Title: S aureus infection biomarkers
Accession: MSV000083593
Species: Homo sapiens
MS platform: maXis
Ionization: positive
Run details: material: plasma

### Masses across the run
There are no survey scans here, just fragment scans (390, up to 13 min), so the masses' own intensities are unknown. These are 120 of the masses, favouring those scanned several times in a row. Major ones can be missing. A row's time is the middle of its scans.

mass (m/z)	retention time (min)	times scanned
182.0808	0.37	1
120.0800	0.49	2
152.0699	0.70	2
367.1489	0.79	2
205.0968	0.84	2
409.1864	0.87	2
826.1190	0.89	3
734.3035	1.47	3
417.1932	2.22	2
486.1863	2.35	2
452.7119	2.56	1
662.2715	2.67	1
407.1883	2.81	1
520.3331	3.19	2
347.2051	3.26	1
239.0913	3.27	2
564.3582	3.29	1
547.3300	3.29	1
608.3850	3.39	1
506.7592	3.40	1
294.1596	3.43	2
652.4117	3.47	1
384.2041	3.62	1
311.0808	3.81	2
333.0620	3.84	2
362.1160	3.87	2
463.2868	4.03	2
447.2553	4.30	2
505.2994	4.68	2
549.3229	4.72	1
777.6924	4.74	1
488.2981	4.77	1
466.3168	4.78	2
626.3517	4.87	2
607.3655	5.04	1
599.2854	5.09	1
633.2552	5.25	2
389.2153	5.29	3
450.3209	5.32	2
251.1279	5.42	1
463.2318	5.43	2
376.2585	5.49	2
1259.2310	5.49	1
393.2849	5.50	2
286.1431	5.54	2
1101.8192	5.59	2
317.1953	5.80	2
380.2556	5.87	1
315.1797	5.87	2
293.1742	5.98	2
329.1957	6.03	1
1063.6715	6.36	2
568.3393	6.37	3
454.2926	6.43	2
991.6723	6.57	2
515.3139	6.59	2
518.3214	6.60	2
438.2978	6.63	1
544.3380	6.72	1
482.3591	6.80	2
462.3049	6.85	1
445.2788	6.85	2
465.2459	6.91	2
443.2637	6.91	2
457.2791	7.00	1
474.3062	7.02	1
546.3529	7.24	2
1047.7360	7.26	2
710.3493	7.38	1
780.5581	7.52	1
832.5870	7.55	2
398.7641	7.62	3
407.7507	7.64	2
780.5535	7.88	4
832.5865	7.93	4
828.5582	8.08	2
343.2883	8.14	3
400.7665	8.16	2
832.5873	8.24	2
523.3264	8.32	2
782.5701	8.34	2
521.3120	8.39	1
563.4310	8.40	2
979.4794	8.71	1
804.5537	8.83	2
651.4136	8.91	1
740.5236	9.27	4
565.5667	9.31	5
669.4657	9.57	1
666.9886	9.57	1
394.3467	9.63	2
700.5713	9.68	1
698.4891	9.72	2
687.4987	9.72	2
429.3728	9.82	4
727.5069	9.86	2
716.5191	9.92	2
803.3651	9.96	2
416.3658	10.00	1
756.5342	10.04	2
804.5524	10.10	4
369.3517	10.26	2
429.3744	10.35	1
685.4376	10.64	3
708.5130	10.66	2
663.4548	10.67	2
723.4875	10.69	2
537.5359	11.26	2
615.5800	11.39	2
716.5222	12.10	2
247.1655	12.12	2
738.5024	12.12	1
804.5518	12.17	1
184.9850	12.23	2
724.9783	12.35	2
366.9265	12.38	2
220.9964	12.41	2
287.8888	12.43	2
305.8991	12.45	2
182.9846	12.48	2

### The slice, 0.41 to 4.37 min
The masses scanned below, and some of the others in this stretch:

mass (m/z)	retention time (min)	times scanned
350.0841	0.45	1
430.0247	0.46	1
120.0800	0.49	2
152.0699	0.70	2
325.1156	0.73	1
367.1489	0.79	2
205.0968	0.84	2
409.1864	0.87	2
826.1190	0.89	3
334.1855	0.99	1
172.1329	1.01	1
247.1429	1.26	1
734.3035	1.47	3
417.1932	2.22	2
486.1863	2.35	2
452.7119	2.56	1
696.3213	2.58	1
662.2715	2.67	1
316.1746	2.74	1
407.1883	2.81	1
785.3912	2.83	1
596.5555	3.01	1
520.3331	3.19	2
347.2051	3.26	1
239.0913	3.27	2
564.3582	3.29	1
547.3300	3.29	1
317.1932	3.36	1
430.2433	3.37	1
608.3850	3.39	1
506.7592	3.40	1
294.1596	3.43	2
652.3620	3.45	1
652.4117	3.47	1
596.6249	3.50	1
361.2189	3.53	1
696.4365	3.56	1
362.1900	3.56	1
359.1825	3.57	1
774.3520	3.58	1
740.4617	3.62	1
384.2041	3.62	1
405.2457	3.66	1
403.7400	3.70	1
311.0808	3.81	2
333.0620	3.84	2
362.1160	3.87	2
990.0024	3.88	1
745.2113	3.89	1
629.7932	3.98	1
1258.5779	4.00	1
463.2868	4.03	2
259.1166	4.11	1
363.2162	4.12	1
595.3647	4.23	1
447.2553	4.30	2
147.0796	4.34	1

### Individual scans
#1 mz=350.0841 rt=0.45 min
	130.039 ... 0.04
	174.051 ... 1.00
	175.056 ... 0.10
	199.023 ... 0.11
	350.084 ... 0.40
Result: Mass differences fit C6H8O6 to 174.051. Likely Acetaminophen glucuronide, CC(=O)Nc1ccc(OC2OC(C(=O)O)C(O)C(O)C2O)cc1 or a close isomer (C14H17NO8, [M+Na]+). Likely class: Organooxygen compounds.

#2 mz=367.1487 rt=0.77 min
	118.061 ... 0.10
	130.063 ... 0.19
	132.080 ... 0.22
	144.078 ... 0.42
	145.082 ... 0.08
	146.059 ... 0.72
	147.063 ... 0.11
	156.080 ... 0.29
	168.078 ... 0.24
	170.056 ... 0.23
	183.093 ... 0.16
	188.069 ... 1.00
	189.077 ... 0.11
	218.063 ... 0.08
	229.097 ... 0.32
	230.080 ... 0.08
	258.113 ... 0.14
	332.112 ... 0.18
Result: [M+H]+ of C17H22N2O7. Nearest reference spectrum 1-beta-D-Glucopyranosyl-L-tryptophan, C1(CO)OC(n2cc(CC(N)C(=O)O)c3ccccc32)C(O)C(O)C1O; the fit is partial, so an isomer is as likely. Belongs to Nucleosides, nucleotides, and analogues > Nucleoside and nucleotide analogues.

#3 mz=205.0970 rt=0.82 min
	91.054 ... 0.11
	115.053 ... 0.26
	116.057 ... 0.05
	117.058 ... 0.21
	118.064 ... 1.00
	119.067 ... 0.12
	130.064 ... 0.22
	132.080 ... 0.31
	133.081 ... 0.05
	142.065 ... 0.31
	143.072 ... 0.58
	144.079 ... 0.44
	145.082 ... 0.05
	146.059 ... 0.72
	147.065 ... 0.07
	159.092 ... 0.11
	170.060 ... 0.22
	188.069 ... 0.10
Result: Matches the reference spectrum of Tryptophan. Formula C11H12N2O2, ion [M+H]+, structure NC(Cc1c[nH]c2ccccc12)C(=O)O. Compound class: Organoheterocyclic compounds > Indoles and derivatives.

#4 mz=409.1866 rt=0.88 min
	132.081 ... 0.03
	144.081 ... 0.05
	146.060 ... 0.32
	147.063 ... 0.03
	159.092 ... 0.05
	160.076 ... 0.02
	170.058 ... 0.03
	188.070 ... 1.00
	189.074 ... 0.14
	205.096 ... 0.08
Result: Assigned product ions: 188.070 C11H10NO2+, 146.060 C9H8NO+. Ion formula C22H25N4O4+; adduct and structure open. Likely class: Indoles and derivatives.

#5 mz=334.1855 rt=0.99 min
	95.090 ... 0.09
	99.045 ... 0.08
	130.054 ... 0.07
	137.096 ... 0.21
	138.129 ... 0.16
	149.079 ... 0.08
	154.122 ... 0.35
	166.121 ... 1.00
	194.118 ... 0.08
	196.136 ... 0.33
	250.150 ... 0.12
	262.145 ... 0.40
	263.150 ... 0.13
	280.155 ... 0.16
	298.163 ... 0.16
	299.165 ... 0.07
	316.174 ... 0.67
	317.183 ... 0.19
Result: Mass differences fit H2O to 316.174, 2 H2O to 298.163, 3 H2O to 280.155, C6H12O6 to 154.122. Likely formula C15H27NO7 ([M+H]+, ion C15H28NO7+).

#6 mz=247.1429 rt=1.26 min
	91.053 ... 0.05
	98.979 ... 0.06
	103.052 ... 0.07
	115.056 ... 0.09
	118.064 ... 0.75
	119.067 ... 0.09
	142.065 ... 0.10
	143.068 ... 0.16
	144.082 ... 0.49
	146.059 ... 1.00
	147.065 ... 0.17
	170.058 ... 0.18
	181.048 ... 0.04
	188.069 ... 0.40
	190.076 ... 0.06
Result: Mass differences fit C3H9N to 188.069. By mass alone: 142.065 C10H8N+, 118.064 C8H8N+. Formula: undetermined. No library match.

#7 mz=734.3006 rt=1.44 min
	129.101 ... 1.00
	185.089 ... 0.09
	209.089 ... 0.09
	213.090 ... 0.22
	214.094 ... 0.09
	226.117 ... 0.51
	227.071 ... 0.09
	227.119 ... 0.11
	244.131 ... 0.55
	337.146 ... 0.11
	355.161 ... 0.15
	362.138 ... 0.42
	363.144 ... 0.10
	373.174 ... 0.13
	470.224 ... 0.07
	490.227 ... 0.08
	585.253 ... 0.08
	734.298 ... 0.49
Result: Likely formula C29H47N7O13S ([M+H]+, ion C29H48N7O13S+).

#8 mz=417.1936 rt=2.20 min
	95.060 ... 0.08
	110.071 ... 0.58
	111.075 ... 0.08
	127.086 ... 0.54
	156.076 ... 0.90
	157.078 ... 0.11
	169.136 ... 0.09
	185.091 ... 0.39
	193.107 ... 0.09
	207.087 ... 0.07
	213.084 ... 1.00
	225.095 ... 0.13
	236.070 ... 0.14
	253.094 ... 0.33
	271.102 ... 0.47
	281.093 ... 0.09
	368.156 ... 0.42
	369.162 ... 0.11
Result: By mass alone: 95.060 C5H7N2+. Formula: undetermined. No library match.

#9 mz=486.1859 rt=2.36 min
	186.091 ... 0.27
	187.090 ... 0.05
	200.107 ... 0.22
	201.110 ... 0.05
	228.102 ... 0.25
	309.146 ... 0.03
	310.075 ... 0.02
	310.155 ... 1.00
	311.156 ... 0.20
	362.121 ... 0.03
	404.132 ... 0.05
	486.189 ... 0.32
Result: Mass differences fit C6H8O6 to 310.155. Tentatively Cc1nccn1CC1CCc2c(c3cccc(OC4OC(C(=O)O)C(O)C(O)C4O)c3n2C)C1=O or a related isomer (C24H27N3O8, [M+H]+). Likely class: Indoles and derivatives.

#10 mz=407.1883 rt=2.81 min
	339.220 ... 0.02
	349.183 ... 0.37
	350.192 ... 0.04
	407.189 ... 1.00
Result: Best ion formula, uncertain: C16H32NaO10+.

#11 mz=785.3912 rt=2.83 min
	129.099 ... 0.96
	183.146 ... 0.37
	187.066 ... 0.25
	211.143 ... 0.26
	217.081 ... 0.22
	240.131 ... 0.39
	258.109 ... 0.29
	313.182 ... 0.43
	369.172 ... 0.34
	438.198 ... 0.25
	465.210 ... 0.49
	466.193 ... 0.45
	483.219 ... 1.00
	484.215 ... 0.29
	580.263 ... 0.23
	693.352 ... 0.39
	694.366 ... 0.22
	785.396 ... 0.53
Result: Formula: undetermined. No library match.

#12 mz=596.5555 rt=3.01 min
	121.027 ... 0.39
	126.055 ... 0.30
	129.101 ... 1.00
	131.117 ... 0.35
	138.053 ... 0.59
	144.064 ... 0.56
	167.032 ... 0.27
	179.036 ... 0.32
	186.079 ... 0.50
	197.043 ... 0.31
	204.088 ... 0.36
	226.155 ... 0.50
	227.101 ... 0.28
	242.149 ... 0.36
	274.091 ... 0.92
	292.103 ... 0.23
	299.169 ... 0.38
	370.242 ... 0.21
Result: By mass alone: 126.055 C6H8NO2+. Formula: undetermined. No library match.

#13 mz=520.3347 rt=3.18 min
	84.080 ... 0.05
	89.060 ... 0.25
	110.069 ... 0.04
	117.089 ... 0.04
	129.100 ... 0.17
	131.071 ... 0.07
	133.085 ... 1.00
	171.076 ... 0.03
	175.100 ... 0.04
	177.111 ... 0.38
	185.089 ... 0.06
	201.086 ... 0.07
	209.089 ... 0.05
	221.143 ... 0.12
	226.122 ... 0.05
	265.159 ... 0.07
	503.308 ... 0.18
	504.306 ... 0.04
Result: [M+NH4]+ of C22H46O12: undecaethylene glycol, OCCOCCOCCOCCOCCOCCOCCOCCOCCOCCOCCO. Likely class: Organooxygen compounds.
Structure candidates for C22H46O12 [M+NH4]+, most likely first:
  undecaethylene glycol, OCCOCCOCCOCCOCCOCCOCCOCCOCCOCCOCCO 0.92
  none of these 0.08

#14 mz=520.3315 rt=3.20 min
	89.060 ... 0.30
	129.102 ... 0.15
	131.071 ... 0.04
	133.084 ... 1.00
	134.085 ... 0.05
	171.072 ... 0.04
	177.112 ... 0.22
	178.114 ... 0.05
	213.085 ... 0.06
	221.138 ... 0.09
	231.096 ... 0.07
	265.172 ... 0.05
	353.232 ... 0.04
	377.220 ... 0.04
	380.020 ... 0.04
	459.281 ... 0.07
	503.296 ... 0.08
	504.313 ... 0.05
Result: Ion formula C22H50NO12+; adduct and structure open. A better scan would help confirm this. Much of the strong signal is not assigned to this ion.

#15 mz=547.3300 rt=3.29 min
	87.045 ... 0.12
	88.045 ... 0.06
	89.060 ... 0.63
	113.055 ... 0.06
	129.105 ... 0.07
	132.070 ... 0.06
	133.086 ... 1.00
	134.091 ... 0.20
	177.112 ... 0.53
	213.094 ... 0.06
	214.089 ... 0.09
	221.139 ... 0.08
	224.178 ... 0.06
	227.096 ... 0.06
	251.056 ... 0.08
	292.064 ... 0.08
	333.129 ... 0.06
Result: Likely dodecaethylene glycol, OCCOCCOCCOCCOCCOCCOCCOCCOCCOCCOCCOCCO (C24H50O13, [M+H]+).
Structure candidates for C24H50O13 [M+H]+, most likely first:
  dodecaethylene glycol, OCCOCCOCCOCCOCCOCCOCCOCCOCCOCCOCCOCCO 0.74
  OCCOCCOCCOCCOCCOCCCCOCCOCCOCCOCCOCCOO 0.03
  none of these 0.23

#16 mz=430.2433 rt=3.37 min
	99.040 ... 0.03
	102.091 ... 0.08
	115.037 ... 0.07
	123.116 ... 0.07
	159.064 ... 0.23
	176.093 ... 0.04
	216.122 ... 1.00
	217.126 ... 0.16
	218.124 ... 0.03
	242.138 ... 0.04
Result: Peaks explained: 216.122 C10H18NO4+, 159.064 C7H11O4+, 102.091 C5H12NO+. Likely COC(=O)CCC(=O)OCCN1C(C)(C)CC(OC(=O)CCC(=O)OC)CC1(C)C (C21H35NO8, [M+H]+). Likely class: Carboxylic acids and derivatives.
Structure candidates for C21H35NO8 [M+H]+, most likely first:
  COC(=O)CCC(=O)OCCN1C(C)(C)CC(OC(=O)CCC(=O)OC)CC1(C)C 0.78
  none of these 0.22

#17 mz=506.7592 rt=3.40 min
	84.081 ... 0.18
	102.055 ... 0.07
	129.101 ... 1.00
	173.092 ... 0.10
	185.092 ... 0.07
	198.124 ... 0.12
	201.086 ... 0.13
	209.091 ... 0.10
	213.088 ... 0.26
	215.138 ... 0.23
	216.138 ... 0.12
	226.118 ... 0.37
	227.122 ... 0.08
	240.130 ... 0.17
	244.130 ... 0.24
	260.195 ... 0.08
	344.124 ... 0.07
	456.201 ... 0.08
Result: By mass alone: 102.055 C4H8NO2+, 84.081 C5H10N+. Often a marker: 84.081 (lysine or pipecolate immonium); isomers are possible. Formula: undetermined. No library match.

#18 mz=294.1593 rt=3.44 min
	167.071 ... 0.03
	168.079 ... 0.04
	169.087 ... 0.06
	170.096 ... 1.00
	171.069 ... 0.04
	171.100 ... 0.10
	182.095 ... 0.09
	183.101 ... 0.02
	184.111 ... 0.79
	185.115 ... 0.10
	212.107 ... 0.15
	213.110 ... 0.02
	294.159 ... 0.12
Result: [M+H]+ of ondansetron (C18H19N3O); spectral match. Cc1nccn1CC1CCc2c(c3ccccc3n2C)C1=O. Belongs to Organoheterocyclic compounds > Indoles and derivatives.

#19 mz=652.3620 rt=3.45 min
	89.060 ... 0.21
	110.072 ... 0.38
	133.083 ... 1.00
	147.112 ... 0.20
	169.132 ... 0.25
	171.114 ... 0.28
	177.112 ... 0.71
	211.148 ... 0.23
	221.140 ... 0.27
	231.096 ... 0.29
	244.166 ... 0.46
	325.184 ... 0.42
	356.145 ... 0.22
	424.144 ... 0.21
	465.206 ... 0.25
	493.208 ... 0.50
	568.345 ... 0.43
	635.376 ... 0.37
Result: By mass alone: 147.112 C6H15N2O2+, 89.060 C4H9O2+. Often a marker: 89.060 (polyethylene glycol unit); isomers are possible. Formula: undetermined. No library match.

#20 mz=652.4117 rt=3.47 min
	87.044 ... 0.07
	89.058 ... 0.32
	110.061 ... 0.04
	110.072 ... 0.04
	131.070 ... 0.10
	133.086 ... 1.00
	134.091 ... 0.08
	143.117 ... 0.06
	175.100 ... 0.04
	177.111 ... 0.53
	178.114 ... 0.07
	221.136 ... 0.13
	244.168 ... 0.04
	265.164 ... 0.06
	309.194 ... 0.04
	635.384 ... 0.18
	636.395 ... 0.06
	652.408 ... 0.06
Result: Mass differences fit NH3 to 635.384. Likely HO-PEG14-OH, OCCOCCOCCOCCOCCOCCOCCOCCOCCOCCOCCOCCOCCOCCO (C28H58O15, [M+NH4]+). Likely class: Organooxygen compounds.
Structure candidates for C28H58O15 [M+NH4]+, most likely first:
  HO-PEG14-OH, OCCOCCOCCOCCOCCOCCOCCOCCOCCOCCOCCOCCOCCOCCO 0.84
  none of these 0.16

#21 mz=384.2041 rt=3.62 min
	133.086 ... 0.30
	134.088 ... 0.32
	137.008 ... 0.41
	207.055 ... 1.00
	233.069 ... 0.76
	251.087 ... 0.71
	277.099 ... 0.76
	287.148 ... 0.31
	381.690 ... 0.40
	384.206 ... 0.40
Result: Best ion formula, uncertain: C23H27N3NaO+. Another ion of the same compound would help confirm this.

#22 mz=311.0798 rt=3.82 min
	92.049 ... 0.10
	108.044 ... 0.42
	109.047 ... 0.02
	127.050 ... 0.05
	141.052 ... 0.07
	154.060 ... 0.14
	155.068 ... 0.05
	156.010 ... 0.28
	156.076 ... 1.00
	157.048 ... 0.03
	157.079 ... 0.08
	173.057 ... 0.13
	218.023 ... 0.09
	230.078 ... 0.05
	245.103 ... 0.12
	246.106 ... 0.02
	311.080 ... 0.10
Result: Likely Sulfadimethoxine, COc1cc(NS(=O)(=O)c2ccc(N)cc2)nc(OC)n1 (C12H14N4O4S, [M+H]+). Likely class: Benzene and substituted derivatives.
Structure candidates for C12H14N4O4S [M+H]+, most likely first:
  Sulfadimethoxine, COc1cc(NS(=O)(=O)c2ccc(N)cc2)nc(OC)n1 0.79
  sulphamoprine, COc1cc(OC)nc(NS(=O)(=O)c2ccc(N)cc2)n1 0.09
  Sulfadoxine, COc1ncnc(NS(=O)(=O)c2ccc(N)cc2)c1OC 0.05
  none of these 0.07

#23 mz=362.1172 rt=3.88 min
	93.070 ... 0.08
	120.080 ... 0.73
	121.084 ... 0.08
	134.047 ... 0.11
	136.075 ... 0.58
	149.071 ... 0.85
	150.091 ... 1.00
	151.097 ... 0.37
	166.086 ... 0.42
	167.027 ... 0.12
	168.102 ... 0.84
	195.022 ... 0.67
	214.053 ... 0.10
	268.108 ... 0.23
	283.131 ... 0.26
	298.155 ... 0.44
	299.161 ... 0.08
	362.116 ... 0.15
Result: Level 3: C17H19N3O4S | [M+H]+ | Omeprazole sulfone or isomer | COc1ccc2[nH]c(S(=O)(=O)Cc3ncc(C)c(OC)c3C)nc2c1. Class: Organoheterocyclic compounds > Benzimidazoles.

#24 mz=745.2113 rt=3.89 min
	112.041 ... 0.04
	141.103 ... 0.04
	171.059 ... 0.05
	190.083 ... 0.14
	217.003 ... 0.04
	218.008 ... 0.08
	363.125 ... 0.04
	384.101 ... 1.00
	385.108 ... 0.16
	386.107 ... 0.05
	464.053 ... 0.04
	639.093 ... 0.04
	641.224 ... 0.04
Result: Comes out with scan 23, and the two masses fit one molecule, C17H19N3O4S, as [M+H]+ there and [2M+Na]+ here. Tentatively Omeprazole sulfone, COc1ccc2nc(S(=O)(=O)Cc3ncc(C)c(OC)c3C)[nH]c2c1 (C17H19N3O4S, [2M+Na]+). Another ion of the same compound would help confirm this.

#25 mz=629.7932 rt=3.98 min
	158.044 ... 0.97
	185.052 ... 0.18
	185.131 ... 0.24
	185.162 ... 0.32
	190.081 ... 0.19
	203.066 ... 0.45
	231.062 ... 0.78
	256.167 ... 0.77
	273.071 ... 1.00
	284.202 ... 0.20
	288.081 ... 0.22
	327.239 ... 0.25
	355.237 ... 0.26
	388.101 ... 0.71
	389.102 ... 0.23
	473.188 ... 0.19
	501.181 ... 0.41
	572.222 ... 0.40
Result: Formula: undetermined. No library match.

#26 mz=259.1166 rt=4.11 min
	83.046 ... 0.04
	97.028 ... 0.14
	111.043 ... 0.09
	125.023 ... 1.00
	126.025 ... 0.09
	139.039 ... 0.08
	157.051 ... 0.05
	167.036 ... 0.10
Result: Peaks explained: 125.023 C6H5O3+, 97.028 C5H5O2+. Likely formula C12H18O6 ([M+H]+, ion C12H19O6+).

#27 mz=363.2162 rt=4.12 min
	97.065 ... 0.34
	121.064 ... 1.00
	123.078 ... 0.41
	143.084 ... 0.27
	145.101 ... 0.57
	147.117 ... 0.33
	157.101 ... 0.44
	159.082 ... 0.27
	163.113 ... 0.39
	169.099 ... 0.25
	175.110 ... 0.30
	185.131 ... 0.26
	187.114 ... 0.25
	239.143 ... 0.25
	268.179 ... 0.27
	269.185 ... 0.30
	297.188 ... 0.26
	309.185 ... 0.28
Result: Mass differences fit 3 H2O to 309.185. Ion formula C21H31O5+; adduct and structure open. A better scan would help confirm this.

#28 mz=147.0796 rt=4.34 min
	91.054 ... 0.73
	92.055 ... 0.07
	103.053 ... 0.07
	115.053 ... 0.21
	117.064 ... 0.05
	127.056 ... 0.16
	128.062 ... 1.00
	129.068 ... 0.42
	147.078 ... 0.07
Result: Mass differences fit H2O to 129.068, CH4O to 115.053. Best ion formula, uncertain: C10H11O+.

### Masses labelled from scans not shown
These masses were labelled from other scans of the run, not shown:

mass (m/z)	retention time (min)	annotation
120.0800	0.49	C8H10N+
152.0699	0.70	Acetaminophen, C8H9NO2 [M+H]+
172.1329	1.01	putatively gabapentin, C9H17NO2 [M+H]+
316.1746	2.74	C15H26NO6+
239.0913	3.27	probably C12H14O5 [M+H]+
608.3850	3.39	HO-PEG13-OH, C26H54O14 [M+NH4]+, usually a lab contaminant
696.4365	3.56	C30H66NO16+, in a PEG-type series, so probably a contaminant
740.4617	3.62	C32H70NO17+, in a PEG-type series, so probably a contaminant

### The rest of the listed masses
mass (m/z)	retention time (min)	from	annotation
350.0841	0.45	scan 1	likely Acetaminophen glucuronide or an isomer, C14H17NO8 [M+Na]+
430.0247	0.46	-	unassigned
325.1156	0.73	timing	probably [2M+Na]+ of the molecule that gives 152.0699 (Acetaminophen)
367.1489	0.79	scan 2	tentatively 1-beta-D-Glucopyranosyl-L-tryptophan or an isomer, C17H22N2O7 [M+H]+
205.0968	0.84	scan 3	putatively Tryptophan, C11H12N2O2 [M+H]+
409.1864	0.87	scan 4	C22H25N4O4+
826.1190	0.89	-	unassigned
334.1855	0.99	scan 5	probably C15H27NO7 [M+H]+
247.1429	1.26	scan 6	unassigned
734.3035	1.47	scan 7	probably C29H47N7O13S [M+H]+
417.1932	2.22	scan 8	unassigned
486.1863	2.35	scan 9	tentatively Cc1nccn1CC1CCc2c(c3cccc(OC4OC(C(=O)O)C(O)C(O)C4O)c3n2C)C1=O or an isomer, C24H27N3O8 [M+H]+
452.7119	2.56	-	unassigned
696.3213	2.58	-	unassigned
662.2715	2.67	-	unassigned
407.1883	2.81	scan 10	tentatively C16H32NaO10+
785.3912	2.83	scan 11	unassigned
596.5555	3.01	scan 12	unassigned
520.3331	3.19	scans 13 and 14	undecaethylene glycol, C22H46O12 [M+NH4]+, usually a lab contaminant
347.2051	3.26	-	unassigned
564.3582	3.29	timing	probably [M+NH4]+ of the molecule that gives 547.3300 (likely dodecaethylene glycol), usually a lab contaminant
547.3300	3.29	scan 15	likely dodecaethylene glycol, C24H50O13 [M+H]+, usually a lab contaminant
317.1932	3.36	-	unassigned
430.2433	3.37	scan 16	likely COC(=O)CCC(=O)OCCN1C(C)(C)CC(OC(=O)CCC(=O)OC)CC1(C)C, C21H35NO8 [M+H]+, usually a lab contaminant
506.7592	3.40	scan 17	unassigned
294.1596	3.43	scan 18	putatively ondansetron, C18H19N3O [M+H]+
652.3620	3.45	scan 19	unassigned
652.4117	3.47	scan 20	likely HO-PEG14-OH, C28H58O15 [M+NH4]+, usually a lab contaminant
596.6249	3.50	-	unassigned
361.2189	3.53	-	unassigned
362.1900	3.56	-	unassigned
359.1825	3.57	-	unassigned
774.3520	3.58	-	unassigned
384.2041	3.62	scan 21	tentatively C23H27N3NaO+
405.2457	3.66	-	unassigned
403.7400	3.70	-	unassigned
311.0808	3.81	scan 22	likely Sulfadimethoxine, C12H14N4O4S [M+H]+, often an added standard
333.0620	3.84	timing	probably [M+Na]+ of the molecule that gives 311.0808 (likely Sulfadimethoxine), often an added standard
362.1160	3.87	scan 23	tentatively Omeprazole sulfone or an isomer, C17H19N3O4S [M+H]+
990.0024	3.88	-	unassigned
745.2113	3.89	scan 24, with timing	probably [2M+Na]+ of the molecule that gives 362.1160 (tentatively Omeprazole sulfone or an isomer)
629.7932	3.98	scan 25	unassigned
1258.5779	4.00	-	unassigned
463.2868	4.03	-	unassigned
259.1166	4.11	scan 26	probably C12H18O6 [M+H]+
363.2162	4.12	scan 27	probably C21H31O5+
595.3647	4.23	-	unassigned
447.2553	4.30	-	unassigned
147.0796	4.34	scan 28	tentatively C10H11O+

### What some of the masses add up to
- At 0.70 min, 2 masses probably come from one molecule, Acetaminophen (C8H9NO2): 152.0699 [M+H]+ and 325.1156 [2M+Na]+.
- At 3.29 min, 2 masses probably come from one molecule, likely dodecaethylene glycol (C24H50O13), usually a lab contaminant: 547.3300 [M+H]+ and 564.3582 [M+NH4]+.
- At 3.81 min, 2 masses probably come from one molecule, likely Sulfadimethoxine (C12H14N4O4S), often an added standard: 311.0808 [M+H]+ and 333.0620 [M+Na]+.
- At 3.87 min, 2 masses probably come from one molecule, tentatively Omeprazole sulfone or an isomer (C17H19N3O4S): 362.1160 [M+H]+ and 745.2113 [2M+Na]+.